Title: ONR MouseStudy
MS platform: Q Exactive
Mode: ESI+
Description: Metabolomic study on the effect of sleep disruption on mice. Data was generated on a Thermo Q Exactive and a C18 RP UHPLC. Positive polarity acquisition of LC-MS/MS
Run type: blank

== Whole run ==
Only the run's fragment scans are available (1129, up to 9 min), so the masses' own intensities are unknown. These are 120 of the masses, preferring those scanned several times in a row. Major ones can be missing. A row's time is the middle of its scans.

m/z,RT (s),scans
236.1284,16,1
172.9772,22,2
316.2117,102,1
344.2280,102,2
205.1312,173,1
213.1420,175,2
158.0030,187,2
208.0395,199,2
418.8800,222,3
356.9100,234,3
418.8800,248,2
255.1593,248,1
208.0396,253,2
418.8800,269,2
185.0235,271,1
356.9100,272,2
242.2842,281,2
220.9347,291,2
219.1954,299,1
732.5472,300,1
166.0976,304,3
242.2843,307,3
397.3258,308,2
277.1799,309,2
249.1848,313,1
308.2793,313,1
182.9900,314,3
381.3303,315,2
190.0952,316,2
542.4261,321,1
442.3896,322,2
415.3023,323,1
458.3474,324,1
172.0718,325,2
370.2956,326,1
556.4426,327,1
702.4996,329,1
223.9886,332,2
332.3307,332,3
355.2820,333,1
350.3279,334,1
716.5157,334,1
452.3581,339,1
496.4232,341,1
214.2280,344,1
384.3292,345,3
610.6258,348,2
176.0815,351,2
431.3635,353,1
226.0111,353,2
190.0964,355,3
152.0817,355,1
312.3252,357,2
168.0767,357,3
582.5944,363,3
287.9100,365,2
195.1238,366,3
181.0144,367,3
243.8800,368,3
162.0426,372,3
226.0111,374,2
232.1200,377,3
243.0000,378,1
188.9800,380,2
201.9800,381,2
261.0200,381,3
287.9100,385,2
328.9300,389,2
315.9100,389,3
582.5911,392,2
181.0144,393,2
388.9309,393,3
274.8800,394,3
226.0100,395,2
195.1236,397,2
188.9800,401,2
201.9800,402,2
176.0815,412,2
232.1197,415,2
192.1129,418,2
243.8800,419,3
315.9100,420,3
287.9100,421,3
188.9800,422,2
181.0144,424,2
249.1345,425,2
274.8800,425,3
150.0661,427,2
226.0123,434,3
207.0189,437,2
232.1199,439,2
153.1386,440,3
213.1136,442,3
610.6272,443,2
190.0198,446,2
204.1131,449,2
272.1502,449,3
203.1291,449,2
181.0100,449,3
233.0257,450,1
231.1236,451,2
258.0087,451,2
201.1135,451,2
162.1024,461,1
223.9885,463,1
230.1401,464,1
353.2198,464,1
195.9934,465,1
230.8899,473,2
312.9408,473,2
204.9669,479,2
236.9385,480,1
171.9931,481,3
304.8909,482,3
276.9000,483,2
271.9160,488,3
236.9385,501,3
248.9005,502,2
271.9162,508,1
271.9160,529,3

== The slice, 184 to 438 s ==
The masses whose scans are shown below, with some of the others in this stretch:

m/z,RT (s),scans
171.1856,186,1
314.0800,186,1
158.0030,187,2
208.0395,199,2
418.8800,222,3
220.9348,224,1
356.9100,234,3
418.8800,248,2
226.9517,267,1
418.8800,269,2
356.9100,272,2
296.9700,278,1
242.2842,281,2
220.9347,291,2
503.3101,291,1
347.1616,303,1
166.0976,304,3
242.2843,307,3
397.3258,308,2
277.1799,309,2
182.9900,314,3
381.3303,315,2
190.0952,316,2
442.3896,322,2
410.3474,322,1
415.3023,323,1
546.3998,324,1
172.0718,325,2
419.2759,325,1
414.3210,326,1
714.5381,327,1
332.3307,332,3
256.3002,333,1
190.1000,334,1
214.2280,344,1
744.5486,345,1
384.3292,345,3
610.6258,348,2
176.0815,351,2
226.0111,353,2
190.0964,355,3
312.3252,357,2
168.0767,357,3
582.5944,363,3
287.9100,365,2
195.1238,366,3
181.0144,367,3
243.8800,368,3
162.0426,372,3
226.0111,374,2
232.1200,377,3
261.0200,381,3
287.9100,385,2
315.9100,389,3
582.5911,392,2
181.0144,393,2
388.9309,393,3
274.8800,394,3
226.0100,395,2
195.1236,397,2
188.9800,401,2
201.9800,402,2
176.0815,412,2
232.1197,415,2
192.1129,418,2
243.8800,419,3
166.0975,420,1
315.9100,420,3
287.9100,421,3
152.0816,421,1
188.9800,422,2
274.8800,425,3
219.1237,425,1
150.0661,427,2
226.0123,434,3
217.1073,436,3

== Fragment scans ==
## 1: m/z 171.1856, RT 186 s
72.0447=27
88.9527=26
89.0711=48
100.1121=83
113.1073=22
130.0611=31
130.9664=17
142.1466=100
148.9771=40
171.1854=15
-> Ion C10H23N2+, likely [M+H]+ of C10H22N2; structure open.
Structure candidates for C10H22N2 [M+H]+, most likely first: N,N,N',N'-tetraethylethene-1,2-diamine, CCN(C=CN(CC)CC)CC (0.14); not listed (0.86)
Fragment ions: m/z 171.1854 C10H23N2+ (precursor); m/z 113.1073 C6H13N2+ (loss of C4H10); m/z 100.1121 C6H14N+ (loss of C4H9N)

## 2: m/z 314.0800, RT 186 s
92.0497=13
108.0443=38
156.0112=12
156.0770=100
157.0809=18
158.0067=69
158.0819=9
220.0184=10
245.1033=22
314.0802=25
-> Fragments with one fitting formula: 158.0819 C7H12NO3+, 92.0497 C6H6N+. Tentative formulas, best first: C12H16N3O5S+, score 0.35.

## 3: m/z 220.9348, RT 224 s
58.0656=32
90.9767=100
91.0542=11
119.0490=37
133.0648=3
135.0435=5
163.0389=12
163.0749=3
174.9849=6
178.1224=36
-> Not annotated.

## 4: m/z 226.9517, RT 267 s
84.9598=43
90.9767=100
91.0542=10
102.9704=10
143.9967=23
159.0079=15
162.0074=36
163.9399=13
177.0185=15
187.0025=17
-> Likely salt cluster ion.

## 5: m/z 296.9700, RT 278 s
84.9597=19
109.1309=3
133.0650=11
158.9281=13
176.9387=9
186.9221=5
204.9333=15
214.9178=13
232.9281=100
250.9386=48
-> Likely inorganic or metal-containing ion.

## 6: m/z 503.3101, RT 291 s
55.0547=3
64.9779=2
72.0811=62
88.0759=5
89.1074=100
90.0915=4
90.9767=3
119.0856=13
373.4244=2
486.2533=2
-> Fragments with one fitting formula: 119.0856 C9H11+, 89.1074 C4H13N2+, 72.0811 C4H10N+. Tentative formulas, best first: C28H43N2O6+, score 0.18.

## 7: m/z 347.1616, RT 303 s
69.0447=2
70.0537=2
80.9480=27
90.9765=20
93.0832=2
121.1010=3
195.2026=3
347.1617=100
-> Fragments with one fitting formula: 121.1010 C9H13+, 69.0447 C3H5N2+.

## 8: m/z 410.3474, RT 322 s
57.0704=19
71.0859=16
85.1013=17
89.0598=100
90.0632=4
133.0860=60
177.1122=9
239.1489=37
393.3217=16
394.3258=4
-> [M+NH4]+ of C21H44O6; a weak lead is 2-[2-[2-[2-(2-undecoxyethoxy)ethoxy]ethoxy]ethoxy]ethanol, CCCCCCCCCCCOCCOCCOCCOCCOCCO or something close to it. Class: Organooxygen compounds.
Fragment ions: m/z 393.3217 C21H45O6+ (loss of NH3); m/z 239.1489 C10H23O6+; m/z 85.1013 C6H13+; m/z 71.0859 C5H11+; m/z 57.0704 C4H9+

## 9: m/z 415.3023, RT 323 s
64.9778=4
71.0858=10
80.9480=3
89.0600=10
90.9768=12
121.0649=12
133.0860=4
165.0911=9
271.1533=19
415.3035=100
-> Comes out with scan 8, and the two masses fit one molecule, C21H44O6, as [M+NH4]+ there and [M+Na]+ here. Going by this scan only: Fragments with one fitting formula: 89.0600 C4H9O2+, 71.0858 C5H11+.

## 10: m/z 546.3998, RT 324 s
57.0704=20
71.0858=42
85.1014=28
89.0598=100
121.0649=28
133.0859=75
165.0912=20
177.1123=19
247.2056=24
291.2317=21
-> Tentatively CCCCCCCCCc1ccc(OCCOCCOCCOCCOCCOCCOCCO)cc1 (C29H52O8, [M+NH4]+). Class: Phenol ethers.
Structure candidates for C29H52O8 [M+NH4]+, most likely first: CCCCCCCCCc1ccc(OCCOCCOCCOCCOCCOCCOCCO)cc1 (0.55); CCCCCCC(C)(C)c1ccc(OCCOCCOCCOCCOCCOCCOCCO)cc1 (0.09); CCC(C)CCC(CC)c1ccc(OCCOCCOCCOCCOCCOCCOCCO)cc1 (0.04); not listed (0.32)
Fragment ions: m/z 291.2317 C19H31O2+; m/z 247.2056 C17H27O+; m/z 165.0912 C10H13O2+; m/z 121.0649 C8H9O+; m/z 85.1014 C6H13+; m/z 71.0858 C5H11+; m/z 57.0704 C4H9+

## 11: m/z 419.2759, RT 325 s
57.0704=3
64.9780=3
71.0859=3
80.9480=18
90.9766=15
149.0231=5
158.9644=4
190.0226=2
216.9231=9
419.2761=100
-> Tentative composition C23H40NaO5+. This ion alone may not settle the call.

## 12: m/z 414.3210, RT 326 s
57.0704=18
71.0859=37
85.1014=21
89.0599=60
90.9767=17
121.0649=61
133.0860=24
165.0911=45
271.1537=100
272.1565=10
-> [M+NH4]+ of C23H40O5; a weak lead is nonoxynol 4, CCCCCCCCCc1ccc(OCCOCCOCCOCCO)cc1 or something close to it.
Fragment ions: m/z 271.1537 C14H23O5+; m/z 165.0911 C10H13O2+; m/z 121.0649 C8H9O+; m/z 85.1014 C6H13+; m/z 71.0859 C5H11+; m/z 57.0704 C4H9+

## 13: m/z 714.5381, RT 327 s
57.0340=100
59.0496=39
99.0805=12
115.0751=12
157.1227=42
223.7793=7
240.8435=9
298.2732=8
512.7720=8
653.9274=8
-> Tentative composition C36H76NO12+.
Structure candidates for C36H72O12 [M+NH4]+, most likely first: C=CCOCC(C)OCC(C)OCC(C)OCC(C)OCC(C)OCC(C)OCC(C)OCC(C)OCC(C)OCC(C)OCC(C)O (in silico) (0.14); not listed (0.86)
Fragment ions: m/z 298.2732 C18H36NO2+; m/z 157.1227 C9H17O2+; m/z 115.0751 C6H11O2+; m/z 99.0805 C6H11O+; m/z 59.0496 C3H7O+; m/z 57.0340 C3H5O+

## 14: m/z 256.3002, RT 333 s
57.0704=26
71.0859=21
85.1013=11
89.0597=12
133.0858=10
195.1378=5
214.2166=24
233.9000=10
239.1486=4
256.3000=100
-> Ion formula C17H38N+; adduct and structure open.

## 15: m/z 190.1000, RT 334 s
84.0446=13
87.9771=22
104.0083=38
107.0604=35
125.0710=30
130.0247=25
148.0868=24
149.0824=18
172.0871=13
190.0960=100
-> Fragments with one fitting formula: 84.0446 C4H6NO+.

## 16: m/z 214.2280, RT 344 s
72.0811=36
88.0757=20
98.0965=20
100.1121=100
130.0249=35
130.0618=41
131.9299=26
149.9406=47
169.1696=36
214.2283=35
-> Ion C12H28N3+, likely [M+H]+ of C12H27N3; structure open.

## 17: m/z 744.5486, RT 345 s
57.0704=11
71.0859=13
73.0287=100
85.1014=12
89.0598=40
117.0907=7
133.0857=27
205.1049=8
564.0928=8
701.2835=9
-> Fragments with one fitting formula: 89.0598 C4H9O2+, 85.1014 C6H13+, 73.0287 C3H5O2+, 71.0859 C5H11+, 57.0704 C4H9+.

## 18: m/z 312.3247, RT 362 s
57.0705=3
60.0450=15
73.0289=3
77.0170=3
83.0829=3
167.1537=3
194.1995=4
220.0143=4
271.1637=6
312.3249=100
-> Ion formula C20H42NO+; adduct and structure open. This scan alone may not settle the call.

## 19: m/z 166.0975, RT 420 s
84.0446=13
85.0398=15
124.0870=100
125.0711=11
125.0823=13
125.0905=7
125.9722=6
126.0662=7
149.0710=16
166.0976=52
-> Ion C8H12N3O+, likely [M+H]+ of C8H11N3O; structure open.
Structure candidates for C8H11N3O [M+H]+, most likely first: N-(2,5-dimethylpyrimidin-4-yl)acetamide, CC(=O)Nc1nc(C)ncc1C (in silico) (0.09); CC(=O)Nc1cnc(C)nc1C (in silico) (0.04); CC(=O)Nc1nc(C)cnc1C (in silico) (0.04); not listed (0.83)
Fragment ions: m/z 166.0976 C8H12N3O+ (precursor); m/z 149.0710 C8H9N2O+ (loss of NH3); m/z 126.0662 C5H8N3O+ (loss of C3H4); m/z 125.0711 C6H9N2O+ (loss of C2H3N); m/z 124.0870 C6H10N3+ (loss of C2H2O); m/z 85.0398 C3H5N2O+ (loss of C5H7N); m/z 84.0446 C4H6NO+ (loss of C4H6N2)

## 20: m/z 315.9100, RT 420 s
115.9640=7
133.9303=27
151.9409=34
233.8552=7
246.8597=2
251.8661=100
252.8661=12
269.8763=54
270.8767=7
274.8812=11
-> Likely inorganic or metal-containing ion.

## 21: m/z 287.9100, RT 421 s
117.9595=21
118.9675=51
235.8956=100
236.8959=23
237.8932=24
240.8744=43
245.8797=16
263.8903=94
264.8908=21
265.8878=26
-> Likely inorganic or metal-containing ion.

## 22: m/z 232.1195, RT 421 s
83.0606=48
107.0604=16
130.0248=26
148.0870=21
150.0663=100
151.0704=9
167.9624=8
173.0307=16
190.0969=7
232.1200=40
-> Ion C11H14N5O+, likely [M+H]+ of C11H13N5O; structure open.
Fragment ions: m/z 232.1200 C11H14N5O+ (precursor); m/z 190.0969 C10H12N3O+ (loss of CH2N2); m/z 150.0663 C7H8N3O+ (loss of C4H6N2); m/z 148.0870 C8H10N3+ (loss of C3H4N2O); m/z 107.0604 C6H7N2+; m/z 83.0606 C4H7N2+

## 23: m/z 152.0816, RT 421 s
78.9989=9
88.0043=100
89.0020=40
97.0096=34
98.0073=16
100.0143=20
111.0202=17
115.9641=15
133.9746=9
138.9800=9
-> Tentative composition C7H10N3O+. The call may need more than this one scan. Much of the strong signal is not assigned to this ion.

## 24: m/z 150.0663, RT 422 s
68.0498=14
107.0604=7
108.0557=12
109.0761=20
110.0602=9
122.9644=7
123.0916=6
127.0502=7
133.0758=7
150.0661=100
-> Ion C7H8N3O+, likely [M+H]+ of C7H7N3O; structure open.
Fragment ions: m/z 150.0661 C7H8N3O+ (precursor); m/z 110.0602 C6H8NO+ (loss of CN2); m/z 108.0557 C5H6N3+ (loss of C2H2O); m/z 107.0604 C6H7N2+ (loss of HNCO); m/z 68.0498 C4H6N+ (loss of C3H2N2O)

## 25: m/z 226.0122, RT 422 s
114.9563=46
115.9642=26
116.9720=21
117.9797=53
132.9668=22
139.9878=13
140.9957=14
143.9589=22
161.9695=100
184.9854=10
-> Likely inorganic or metal-containing ion.

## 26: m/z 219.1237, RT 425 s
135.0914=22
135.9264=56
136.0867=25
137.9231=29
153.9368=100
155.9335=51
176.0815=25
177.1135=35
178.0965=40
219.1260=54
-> Losses from the precursor: C2H2O to 177.1135. Fragments with one fitting formula: 135.0914 C8H11N2+.

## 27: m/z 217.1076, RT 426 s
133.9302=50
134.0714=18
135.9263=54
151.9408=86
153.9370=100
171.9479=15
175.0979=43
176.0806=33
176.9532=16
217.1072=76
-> Tentative composition C11H13N4O+. The call may need more than this one scan. Much of the strong signal is not assigned to this ion.

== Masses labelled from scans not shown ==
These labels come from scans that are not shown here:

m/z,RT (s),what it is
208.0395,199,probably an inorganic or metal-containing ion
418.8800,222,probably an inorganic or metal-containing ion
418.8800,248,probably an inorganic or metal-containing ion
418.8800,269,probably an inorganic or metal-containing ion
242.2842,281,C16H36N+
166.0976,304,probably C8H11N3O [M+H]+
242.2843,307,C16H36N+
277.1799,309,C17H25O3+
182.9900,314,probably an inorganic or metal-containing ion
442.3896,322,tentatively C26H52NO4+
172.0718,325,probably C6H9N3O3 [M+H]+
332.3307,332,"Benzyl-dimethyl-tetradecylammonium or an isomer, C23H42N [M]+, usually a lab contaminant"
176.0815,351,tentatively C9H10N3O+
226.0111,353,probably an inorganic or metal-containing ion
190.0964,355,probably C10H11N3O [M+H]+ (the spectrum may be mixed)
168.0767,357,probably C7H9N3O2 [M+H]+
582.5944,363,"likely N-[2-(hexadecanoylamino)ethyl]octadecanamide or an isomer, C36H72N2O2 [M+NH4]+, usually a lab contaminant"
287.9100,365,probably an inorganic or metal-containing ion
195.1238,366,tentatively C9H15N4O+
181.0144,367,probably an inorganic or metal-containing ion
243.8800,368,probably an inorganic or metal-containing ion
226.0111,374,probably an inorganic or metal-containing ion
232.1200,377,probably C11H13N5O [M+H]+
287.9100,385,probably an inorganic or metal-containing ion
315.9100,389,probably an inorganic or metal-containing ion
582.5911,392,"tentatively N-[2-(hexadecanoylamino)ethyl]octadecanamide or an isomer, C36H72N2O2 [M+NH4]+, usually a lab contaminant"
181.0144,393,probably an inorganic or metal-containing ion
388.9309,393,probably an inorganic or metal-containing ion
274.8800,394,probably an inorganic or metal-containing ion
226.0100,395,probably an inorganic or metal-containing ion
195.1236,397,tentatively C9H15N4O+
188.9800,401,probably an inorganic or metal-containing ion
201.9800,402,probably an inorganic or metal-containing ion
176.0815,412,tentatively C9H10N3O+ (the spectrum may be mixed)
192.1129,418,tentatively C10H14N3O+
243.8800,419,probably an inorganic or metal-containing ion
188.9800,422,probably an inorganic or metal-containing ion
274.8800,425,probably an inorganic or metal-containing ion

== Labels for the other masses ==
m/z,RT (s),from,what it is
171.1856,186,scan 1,probably C10H22N2 [M+H]+
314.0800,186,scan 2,no label
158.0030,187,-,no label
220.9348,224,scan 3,no label
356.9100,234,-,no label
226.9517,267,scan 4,probably a salt cluster ion
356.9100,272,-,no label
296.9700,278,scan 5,probably an inorganic or metal-containing ion
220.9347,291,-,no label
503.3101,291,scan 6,no label
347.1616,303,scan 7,no label
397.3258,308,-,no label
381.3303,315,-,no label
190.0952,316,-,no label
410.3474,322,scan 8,"tentatively 2-[2-[2-[2-(2-undecoxyethoxy)ethoxy]ethoxy]ethoxy]ethanol or an isomer, C21H44O6 [M+NH4]+, usually a lab contaminant"
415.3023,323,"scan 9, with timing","probably [M+Na]+ of the molecule that gives 410.3474 (C21H44O6), usually a lab contaminant"
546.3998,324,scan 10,"tentatively CCCCCCCCCc1ccc(OCCOCCOCCOCCOCCOCCOCCO)cc1, C29H52O8 [M+NH4]+, usually a lab contaminant"
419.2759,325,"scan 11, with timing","probably [M+Na]+ of the molecule that gives 414.3210 (tentatively nonoxynol 4 or an isomer), usually a lab contaminant"
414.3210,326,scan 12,"tentatively nonoxynol 4 or an isomer, C23H40O5 [M+NH4]+, usually a lab contaminant"
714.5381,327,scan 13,tentatively C36H76NO12+
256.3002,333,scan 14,probably C17H38N+
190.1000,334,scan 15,no label
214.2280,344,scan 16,probably C12H27N3 [M+H]+
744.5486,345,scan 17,no label
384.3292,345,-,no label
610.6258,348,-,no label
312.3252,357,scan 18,probably C20H42NO+
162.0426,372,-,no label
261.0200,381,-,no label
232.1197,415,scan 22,probably C11H13N5O [M+H]+
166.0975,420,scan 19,probably C8H11N3O [M+H]+
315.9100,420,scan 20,probably an inorganic or metal-containing ion
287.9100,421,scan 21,probably an inorganic or metal-containing ion
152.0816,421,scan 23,tentatively C7H10N3O+ (the spectrum may be mixed)
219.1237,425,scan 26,no label
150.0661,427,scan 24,probably C7H7N3O [M+H]+
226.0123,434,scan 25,probably an inorganic or metal-containing ion
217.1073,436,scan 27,tentatively C11H13N4O+ (the spectrum may be mixed)

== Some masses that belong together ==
- At 322 s, 2 masses probably come from one molecule, tentatively 2-[2-[2-[2-(2-undecoxyethoxy)ethoxy]ethoxy]ethoxy]ethanol or an isomer (C21H44O6), usually a lab contaminant: 410.3474 [M+NH4]+ and 415.3023 [M+Na]+.
- At 326 s, 2 masses probably come from one molecule, tentatively nonoxynol 4 or an isomer (C23H40O5), usually a lab contaminant: 414.3210 [M+NH4]+ and 419.2759 [M+Na]+.